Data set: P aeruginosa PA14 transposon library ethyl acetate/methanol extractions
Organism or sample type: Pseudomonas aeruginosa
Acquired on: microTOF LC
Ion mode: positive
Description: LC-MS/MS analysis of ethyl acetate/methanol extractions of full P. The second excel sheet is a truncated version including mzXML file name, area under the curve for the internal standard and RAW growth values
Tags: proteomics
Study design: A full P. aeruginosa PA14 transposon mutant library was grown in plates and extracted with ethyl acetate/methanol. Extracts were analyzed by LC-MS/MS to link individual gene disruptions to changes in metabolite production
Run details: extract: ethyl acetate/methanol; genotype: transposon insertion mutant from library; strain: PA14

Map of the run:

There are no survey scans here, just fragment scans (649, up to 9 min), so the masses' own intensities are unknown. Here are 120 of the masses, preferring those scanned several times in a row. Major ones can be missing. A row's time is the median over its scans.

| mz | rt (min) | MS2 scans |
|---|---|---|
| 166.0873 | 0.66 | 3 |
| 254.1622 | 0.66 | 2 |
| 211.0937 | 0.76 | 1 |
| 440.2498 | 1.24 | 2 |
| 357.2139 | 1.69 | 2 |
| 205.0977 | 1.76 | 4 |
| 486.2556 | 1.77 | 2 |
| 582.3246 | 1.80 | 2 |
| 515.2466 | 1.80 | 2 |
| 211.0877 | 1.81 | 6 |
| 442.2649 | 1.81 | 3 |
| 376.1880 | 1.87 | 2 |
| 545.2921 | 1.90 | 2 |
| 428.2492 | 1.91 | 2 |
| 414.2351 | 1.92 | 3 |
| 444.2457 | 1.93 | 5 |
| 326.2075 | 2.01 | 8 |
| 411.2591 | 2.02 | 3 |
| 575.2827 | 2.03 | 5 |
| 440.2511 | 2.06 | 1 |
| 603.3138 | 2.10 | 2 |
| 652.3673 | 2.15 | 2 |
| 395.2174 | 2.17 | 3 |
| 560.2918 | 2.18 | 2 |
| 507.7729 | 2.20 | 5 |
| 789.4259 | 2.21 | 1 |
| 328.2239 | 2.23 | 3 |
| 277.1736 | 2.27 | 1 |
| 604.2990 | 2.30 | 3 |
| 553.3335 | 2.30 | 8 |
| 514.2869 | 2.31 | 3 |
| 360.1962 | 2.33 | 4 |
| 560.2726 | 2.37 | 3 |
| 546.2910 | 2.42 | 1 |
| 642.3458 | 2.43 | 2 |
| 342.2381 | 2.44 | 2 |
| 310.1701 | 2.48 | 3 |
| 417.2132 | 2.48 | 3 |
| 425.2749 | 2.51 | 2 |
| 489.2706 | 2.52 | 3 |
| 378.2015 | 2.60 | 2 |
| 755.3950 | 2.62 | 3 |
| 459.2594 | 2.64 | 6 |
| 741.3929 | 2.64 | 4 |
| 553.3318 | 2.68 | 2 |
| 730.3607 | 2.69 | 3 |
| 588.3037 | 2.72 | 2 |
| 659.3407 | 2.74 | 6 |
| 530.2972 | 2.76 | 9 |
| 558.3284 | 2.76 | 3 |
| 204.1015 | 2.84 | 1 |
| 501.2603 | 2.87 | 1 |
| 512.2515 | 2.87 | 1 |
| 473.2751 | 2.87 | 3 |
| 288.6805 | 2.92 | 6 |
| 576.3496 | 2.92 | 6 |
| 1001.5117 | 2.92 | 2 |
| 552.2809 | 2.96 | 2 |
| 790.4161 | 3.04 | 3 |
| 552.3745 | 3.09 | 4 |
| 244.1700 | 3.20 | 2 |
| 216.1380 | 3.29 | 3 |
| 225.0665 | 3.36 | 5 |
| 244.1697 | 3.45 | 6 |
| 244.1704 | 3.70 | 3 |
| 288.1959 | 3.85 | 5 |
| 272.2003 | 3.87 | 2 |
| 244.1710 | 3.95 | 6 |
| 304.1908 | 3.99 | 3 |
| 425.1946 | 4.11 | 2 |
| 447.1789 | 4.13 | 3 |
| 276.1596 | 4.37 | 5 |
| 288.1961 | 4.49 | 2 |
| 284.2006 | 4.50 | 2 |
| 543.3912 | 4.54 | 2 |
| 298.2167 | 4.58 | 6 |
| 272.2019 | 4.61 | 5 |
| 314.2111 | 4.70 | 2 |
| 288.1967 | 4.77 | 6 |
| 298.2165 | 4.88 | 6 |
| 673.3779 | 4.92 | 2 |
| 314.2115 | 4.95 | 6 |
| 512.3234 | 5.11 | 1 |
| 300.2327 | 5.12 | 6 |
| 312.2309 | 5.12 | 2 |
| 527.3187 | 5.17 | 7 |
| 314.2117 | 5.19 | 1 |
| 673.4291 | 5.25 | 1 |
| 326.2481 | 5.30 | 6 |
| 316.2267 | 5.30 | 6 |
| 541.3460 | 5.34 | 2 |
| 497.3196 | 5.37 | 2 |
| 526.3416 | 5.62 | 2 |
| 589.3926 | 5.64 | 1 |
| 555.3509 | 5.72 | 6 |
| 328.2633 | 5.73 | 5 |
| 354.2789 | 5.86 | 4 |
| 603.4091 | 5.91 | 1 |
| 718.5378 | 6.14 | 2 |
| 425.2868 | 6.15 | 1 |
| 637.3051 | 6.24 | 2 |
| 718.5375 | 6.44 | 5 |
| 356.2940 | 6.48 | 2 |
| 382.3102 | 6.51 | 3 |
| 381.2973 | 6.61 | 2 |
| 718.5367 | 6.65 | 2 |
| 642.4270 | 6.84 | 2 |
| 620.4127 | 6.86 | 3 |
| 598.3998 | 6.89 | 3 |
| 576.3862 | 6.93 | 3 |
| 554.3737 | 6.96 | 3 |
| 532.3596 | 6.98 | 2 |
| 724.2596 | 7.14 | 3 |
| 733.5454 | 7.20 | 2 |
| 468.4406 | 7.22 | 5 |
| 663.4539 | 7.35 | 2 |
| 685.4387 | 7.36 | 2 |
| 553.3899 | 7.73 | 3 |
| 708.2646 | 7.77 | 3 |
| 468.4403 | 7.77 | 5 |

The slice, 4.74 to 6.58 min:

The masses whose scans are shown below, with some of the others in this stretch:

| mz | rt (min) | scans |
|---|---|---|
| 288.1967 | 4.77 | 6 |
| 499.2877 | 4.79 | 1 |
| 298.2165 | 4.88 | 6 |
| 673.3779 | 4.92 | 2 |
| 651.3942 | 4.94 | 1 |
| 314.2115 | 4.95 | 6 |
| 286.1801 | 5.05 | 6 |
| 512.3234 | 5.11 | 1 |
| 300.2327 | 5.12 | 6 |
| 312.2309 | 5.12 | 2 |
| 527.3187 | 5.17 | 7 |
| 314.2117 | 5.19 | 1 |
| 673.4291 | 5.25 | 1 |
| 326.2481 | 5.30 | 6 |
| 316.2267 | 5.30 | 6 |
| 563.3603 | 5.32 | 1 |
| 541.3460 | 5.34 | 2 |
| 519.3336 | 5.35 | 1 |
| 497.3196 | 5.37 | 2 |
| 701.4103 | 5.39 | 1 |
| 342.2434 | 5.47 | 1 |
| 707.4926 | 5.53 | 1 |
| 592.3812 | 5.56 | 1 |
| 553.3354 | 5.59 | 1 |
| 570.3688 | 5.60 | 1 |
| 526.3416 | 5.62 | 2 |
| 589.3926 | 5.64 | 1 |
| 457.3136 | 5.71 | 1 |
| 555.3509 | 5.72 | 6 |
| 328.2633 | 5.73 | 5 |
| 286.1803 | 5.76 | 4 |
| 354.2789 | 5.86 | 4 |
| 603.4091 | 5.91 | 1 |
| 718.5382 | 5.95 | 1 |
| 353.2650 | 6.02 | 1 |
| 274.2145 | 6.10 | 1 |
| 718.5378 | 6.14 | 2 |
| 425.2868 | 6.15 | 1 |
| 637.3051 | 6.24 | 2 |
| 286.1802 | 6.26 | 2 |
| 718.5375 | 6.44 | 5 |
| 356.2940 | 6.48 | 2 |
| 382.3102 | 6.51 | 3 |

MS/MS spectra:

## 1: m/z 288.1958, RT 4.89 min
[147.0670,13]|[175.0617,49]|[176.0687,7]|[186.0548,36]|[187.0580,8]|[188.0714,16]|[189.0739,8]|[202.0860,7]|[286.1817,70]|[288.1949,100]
The ion is C18H26NO2+.

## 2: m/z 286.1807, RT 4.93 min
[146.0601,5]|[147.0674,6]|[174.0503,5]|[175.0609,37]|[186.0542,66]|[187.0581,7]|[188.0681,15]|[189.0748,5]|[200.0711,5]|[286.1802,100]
Reads as calcium adduct ion (CaC15H29NNa+).

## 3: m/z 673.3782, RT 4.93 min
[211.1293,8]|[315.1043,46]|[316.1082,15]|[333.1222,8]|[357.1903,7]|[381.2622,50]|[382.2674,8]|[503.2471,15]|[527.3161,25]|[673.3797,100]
Tentatively Rha-Rha-C10-C10, CCCCCCCC(CC(=O)O)OC(=O)CC(CCCCCCC)OC1OC(C)C(O)C(O)C1OC1OC(C)C(O)C(O)C1O or a related isomer (C32H58O13, [M+Na]+). Class: Fatty Acyls.
Fragment ions: 673.3797 precursor | 527.3161 C26H48NaO9+ (loss of C6H10O4) | 211.1293 C10H20NaO3+

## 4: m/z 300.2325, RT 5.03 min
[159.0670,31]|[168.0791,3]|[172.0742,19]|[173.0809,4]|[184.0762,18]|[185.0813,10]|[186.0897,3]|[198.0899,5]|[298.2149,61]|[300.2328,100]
The ion is C20H30NO+.

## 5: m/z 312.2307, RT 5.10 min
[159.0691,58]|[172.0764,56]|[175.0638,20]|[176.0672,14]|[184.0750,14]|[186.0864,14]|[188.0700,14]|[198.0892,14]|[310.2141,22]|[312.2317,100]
Ion C21H30NO+, likely [M+H]+ of C21H29NO; structure open. This scan alone may not settle the call.
Fragment ions: 312.2317 precursor | 198.0892 C13H12NO+ (loss of C8H18) | 184.0750 C12H10NO+ (loss of C9H20) | 172.0764 C11H10NO+ (loss of C10H20)
Structure candidates for C21H29NO [M+H]+, most likely first: 2-(3'-(2'-hexylcyclopropyl)propyl)-4-hydroxyquinoline, CCCCCCC1CC1CCCc1cc(=O)c2ccccc2[nH]1: 6% | CCCCCCC=CCCCCc1cc(=O)c2ccccc2[nH]1 (in silico): 4% | something else: 90%

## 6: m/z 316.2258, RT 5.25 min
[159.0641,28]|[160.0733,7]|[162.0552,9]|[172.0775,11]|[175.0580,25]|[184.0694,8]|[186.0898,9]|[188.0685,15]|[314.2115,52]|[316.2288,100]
Tentative composition C20H30NO2+. This scan alone may not settle the call.

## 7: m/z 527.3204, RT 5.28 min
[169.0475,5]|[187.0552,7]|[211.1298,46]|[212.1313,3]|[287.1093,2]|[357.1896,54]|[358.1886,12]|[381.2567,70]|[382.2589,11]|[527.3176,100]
Likely Rha-C10-C10, CCCCCCCC(CC(=O)O)OC(=O)CC(CCCCCCC)OC1OC(C)C(O)C(O)C1O or a close isomer (C26H48O9, [M+Na]+). Class: Fatty Acyls.
Fragment ions: 527.3176 precursor | 381.2567 C20H38NaO5+ (loss of C6H10O4) | 211.1298 C10H20NaO3+

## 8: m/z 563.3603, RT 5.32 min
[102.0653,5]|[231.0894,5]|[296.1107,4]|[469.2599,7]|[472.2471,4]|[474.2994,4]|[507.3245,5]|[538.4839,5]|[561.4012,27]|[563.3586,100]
Tentative composition C30H52NaO8+. This scan alone may not settle the call.

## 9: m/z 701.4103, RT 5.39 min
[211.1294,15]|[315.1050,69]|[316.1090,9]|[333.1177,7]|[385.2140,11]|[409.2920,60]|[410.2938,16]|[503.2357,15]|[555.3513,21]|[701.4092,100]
Tentatively CCCCCCCCCC(CC(=O)O)OC(=O)CC(CCCCCCC)OC1OC(C)C(O)C(O)C1OC1OC(C)C(O)C(O)C1O or a related isomer (C34H62O13, [M+Na]+).
Fragment ions: 701.4092 precursor | 555.3513 C28H52NaO9+ (loss of C6H10O4) | 211.1294 C10H20NaO3+
Structure candidates for C34H62O13 [M+Na]+, most likely first: CCCCCCCCCC(CC(=O)O)OC(=O)CC(CCCCCCC)OC1OC(C)C(O)C(O)C1OC1OC(C)C(O)C(O)C1O: 38% | something else: 62%

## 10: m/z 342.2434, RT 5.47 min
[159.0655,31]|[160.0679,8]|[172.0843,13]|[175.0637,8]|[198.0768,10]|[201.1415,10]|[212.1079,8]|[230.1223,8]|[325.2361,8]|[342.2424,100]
Tentative composition C22H32NO2+. This scan alone may not settle the call.

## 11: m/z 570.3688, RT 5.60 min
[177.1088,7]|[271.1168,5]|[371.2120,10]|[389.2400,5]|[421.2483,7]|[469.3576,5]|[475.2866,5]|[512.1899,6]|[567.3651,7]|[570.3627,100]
Tentative composition C28H53NNaO9+. This ion alone may not settle the call.
Fragment ions: 570.3627 precursor | 469.3576 C27H49O6+ (loss of CH4NNaO3)

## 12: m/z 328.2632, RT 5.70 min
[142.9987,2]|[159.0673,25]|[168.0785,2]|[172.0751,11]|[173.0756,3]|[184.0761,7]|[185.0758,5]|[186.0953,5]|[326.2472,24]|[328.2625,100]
Likely 2-Tridecyl-1H-quinolin-4-one, CCCCCCCCCCCCCc1cc(=O)c2ccccc2[nH]1 or a close isomer (C22H33NO, [M+H]+).

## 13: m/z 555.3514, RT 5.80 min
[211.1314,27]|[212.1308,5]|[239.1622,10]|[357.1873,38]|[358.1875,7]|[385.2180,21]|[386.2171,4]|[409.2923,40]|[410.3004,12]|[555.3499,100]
Tentatively CCCCCCCCCC(CC(=O)O)OC(=O)CC(CCCCCCC)OC1OC(C)C(O)C(O)C1O or a related isomer (C28H52O9, [M+Na]+).
Fragment ions: 555.3499 precursor | 409.2923 C22H42NaO5+ (loss of C6H10O4)
Structure candidates for C28H52O9 [M+Na]+, most likely first: CCCCCCCCCC(CC(=O)O)OC(=O)CC(CCCCCCC)OC1OC(C)C(O)C(O)C1O: 40% | CCCCCCCCCC(CC(=O)OC(CCCCCCC)CC(=O)O)OC1OC(C)C(O)C(O)C1O: 15% | something else: 45%

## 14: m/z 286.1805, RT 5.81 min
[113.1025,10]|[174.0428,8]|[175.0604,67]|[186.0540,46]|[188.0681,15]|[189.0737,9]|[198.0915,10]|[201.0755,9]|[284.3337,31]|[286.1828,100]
Tentative composition C18H24NO2+.

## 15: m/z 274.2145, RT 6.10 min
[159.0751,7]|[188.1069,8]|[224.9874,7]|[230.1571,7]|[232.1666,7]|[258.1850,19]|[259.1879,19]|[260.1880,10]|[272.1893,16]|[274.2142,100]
Tentative composition C18H28NO+. This scan alone may not settle the call.

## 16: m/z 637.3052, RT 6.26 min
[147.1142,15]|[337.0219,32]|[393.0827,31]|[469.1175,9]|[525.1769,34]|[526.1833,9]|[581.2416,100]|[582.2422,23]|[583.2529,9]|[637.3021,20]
Tentative composition C33H51O8P2+.
Fragment ions: 637.3021 precursor | 583.2529 C29H45O8P2+ (loss of C4H6) | 581.2416 C29H43O8P2+ (loss of C4H8) | 525.1769 C25H35O8P2+ (loss of C8H16) | 469.1175 C21H27O8P2+ (loss of C12H24) | 393.0827 C15H23O8P2+
Structure candidates for C33H50O8P2 [M+H]+, most likely first: CC(C)(C)c1ccc(OP2(=O)OCC3(CO2)COP(=O)(Oc2ccc(C(C)(C)C)cc2C(C)(C)C)OC3)c(C(C)(C)C)c1: 47% | something else: 53%

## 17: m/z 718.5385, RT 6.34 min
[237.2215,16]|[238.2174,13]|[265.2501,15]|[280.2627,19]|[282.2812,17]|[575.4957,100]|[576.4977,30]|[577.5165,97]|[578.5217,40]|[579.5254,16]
Ion C39H77NO8P+, likely [M+H]+ of C39H76NO8P; structure open.
Fragment ions: 577.5165 C37H69O4+ (loss of C2H8NO4P) | 282.2812 C18H36NO+ | 280.2627 C18H34NO+ | 265.2501 C18H33O+ | 238.2174 C15H28NO+ | 237.2215 C16H29O+

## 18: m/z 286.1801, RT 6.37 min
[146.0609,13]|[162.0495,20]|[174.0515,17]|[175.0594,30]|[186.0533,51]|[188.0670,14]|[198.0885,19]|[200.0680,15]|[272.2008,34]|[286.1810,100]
Tentative composition C18H24NO2+.

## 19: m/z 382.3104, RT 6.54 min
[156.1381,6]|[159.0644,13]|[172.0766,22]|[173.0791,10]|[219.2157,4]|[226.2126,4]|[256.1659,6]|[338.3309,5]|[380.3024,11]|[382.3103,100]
Tentative composition C26H40NO+. This scan alone may not settle the call.

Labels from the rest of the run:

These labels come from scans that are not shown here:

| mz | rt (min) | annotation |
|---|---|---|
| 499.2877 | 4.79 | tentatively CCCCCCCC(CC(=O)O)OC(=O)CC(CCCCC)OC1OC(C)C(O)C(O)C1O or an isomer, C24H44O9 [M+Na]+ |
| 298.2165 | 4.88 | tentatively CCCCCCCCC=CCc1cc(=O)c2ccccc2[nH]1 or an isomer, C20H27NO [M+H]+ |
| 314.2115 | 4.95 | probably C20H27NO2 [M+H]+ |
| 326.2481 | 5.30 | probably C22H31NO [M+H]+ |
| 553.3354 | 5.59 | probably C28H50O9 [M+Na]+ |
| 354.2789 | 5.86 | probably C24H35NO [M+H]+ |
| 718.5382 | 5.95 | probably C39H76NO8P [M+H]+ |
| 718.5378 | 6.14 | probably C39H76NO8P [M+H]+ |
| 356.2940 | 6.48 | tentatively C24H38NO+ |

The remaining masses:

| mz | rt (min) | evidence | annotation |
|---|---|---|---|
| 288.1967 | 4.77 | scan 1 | probably C18H26NO2+ |
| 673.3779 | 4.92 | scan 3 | tentatively Rha-Rha-C10-C10 or an isomer, C32H58O13 [M+Na]+ |
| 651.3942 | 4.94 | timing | probably [M+H]+ of the molecule that gives 673.3779 (tentatively Rha-Rha-C10-C10 or an isomer) |
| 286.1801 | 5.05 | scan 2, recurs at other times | probably a calcium adduct ion (perhaps background, or a peak's tail) |
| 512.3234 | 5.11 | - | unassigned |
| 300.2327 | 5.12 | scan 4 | probably C20H30NO+ |
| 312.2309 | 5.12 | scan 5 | probably C21H29NO [M+H]+ |
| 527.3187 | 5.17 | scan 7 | likely Rha-C10-C10 or an isomer, C26H48O9 [M+Na]+ |
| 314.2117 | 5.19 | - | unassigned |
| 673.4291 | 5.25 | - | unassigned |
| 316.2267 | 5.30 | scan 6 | tentatively C20H30NO2+ |
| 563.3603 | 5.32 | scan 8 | tentatively C30H52NaO8+, in a PEG-type series, so probably a contaminant |
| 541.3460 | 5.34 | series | likely an ethoxylated polymer, in a series with steps of C2H4O |
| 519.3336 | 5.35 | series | likely an ethoxylated polymer, in a series with steps of C2H4O |
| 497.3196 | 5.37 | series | likely an ethoxylated polymer, in a series with steps of C2H4O |
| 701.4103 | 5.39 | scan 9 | tentatively CCCCCCCCCC(CC(=O)O)OC(=O)CC(CCCCCCC)OC1OC(C)C(O)C(O)C1OC1OC(C)C(O)C(O)C1O or an isomer, C34H62O13 [M+Na]+ |
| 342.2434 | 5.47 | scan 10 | tentatively C22H32NO2+ |
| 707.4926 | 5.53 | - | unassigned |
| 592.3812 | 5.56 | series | likely an ethoxylated polymer, in a series with steps of C2H4O |
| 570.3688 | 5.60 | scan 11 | tentatively C28H53NNaO9+, in a PEG-type series, so probably a contaminant |
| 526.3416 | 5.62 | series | likely an ethoxylated polymer, in a series with steps of C2H4O |
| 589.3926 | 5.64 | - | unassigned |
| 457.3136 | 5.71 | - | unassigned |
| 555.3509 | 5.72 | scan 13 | tentatively CCCCCCCCCC(CC(=O)O)OC(=O)CC(CCCCCCC)OC1OC(C)C(O)C(O)C1O or an isomer, C28H52O9 [M+Na]+ |
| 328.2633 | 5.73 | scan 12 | likely 2-Tridecyl-1H-quinolin-4-one or an isomer, C22H33NO [M+H]+ |
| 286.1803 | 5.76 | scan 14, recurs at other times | tentatively C18H24NO2+ (perhaps background, or a peak's tail) |
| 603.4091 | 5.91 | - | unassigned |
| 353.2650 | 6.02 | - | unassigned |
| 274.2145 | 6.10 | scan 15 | tentatively C18H28NO+ |
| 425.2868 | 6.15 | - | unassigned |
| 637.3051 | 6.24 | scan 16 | tentatively C33H51O8P2+ |
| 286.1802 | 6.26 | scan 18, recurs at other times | tentatively C18H24NO2+ (perhaps background, or a peak's tail) |
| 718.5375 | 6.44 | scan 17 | probably C39H76NO8P [M+H]+ |
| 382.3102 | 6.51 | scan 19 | tentatively C26H40NO+ |

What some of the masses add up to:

- At 4.92 min, 2 masses probably come from one molecule, tentatively Rha-Rha-C10-C10 or an isomer (C32H58O13): 673.3779 [M+Na]+ and 651.3942 [M+H]+.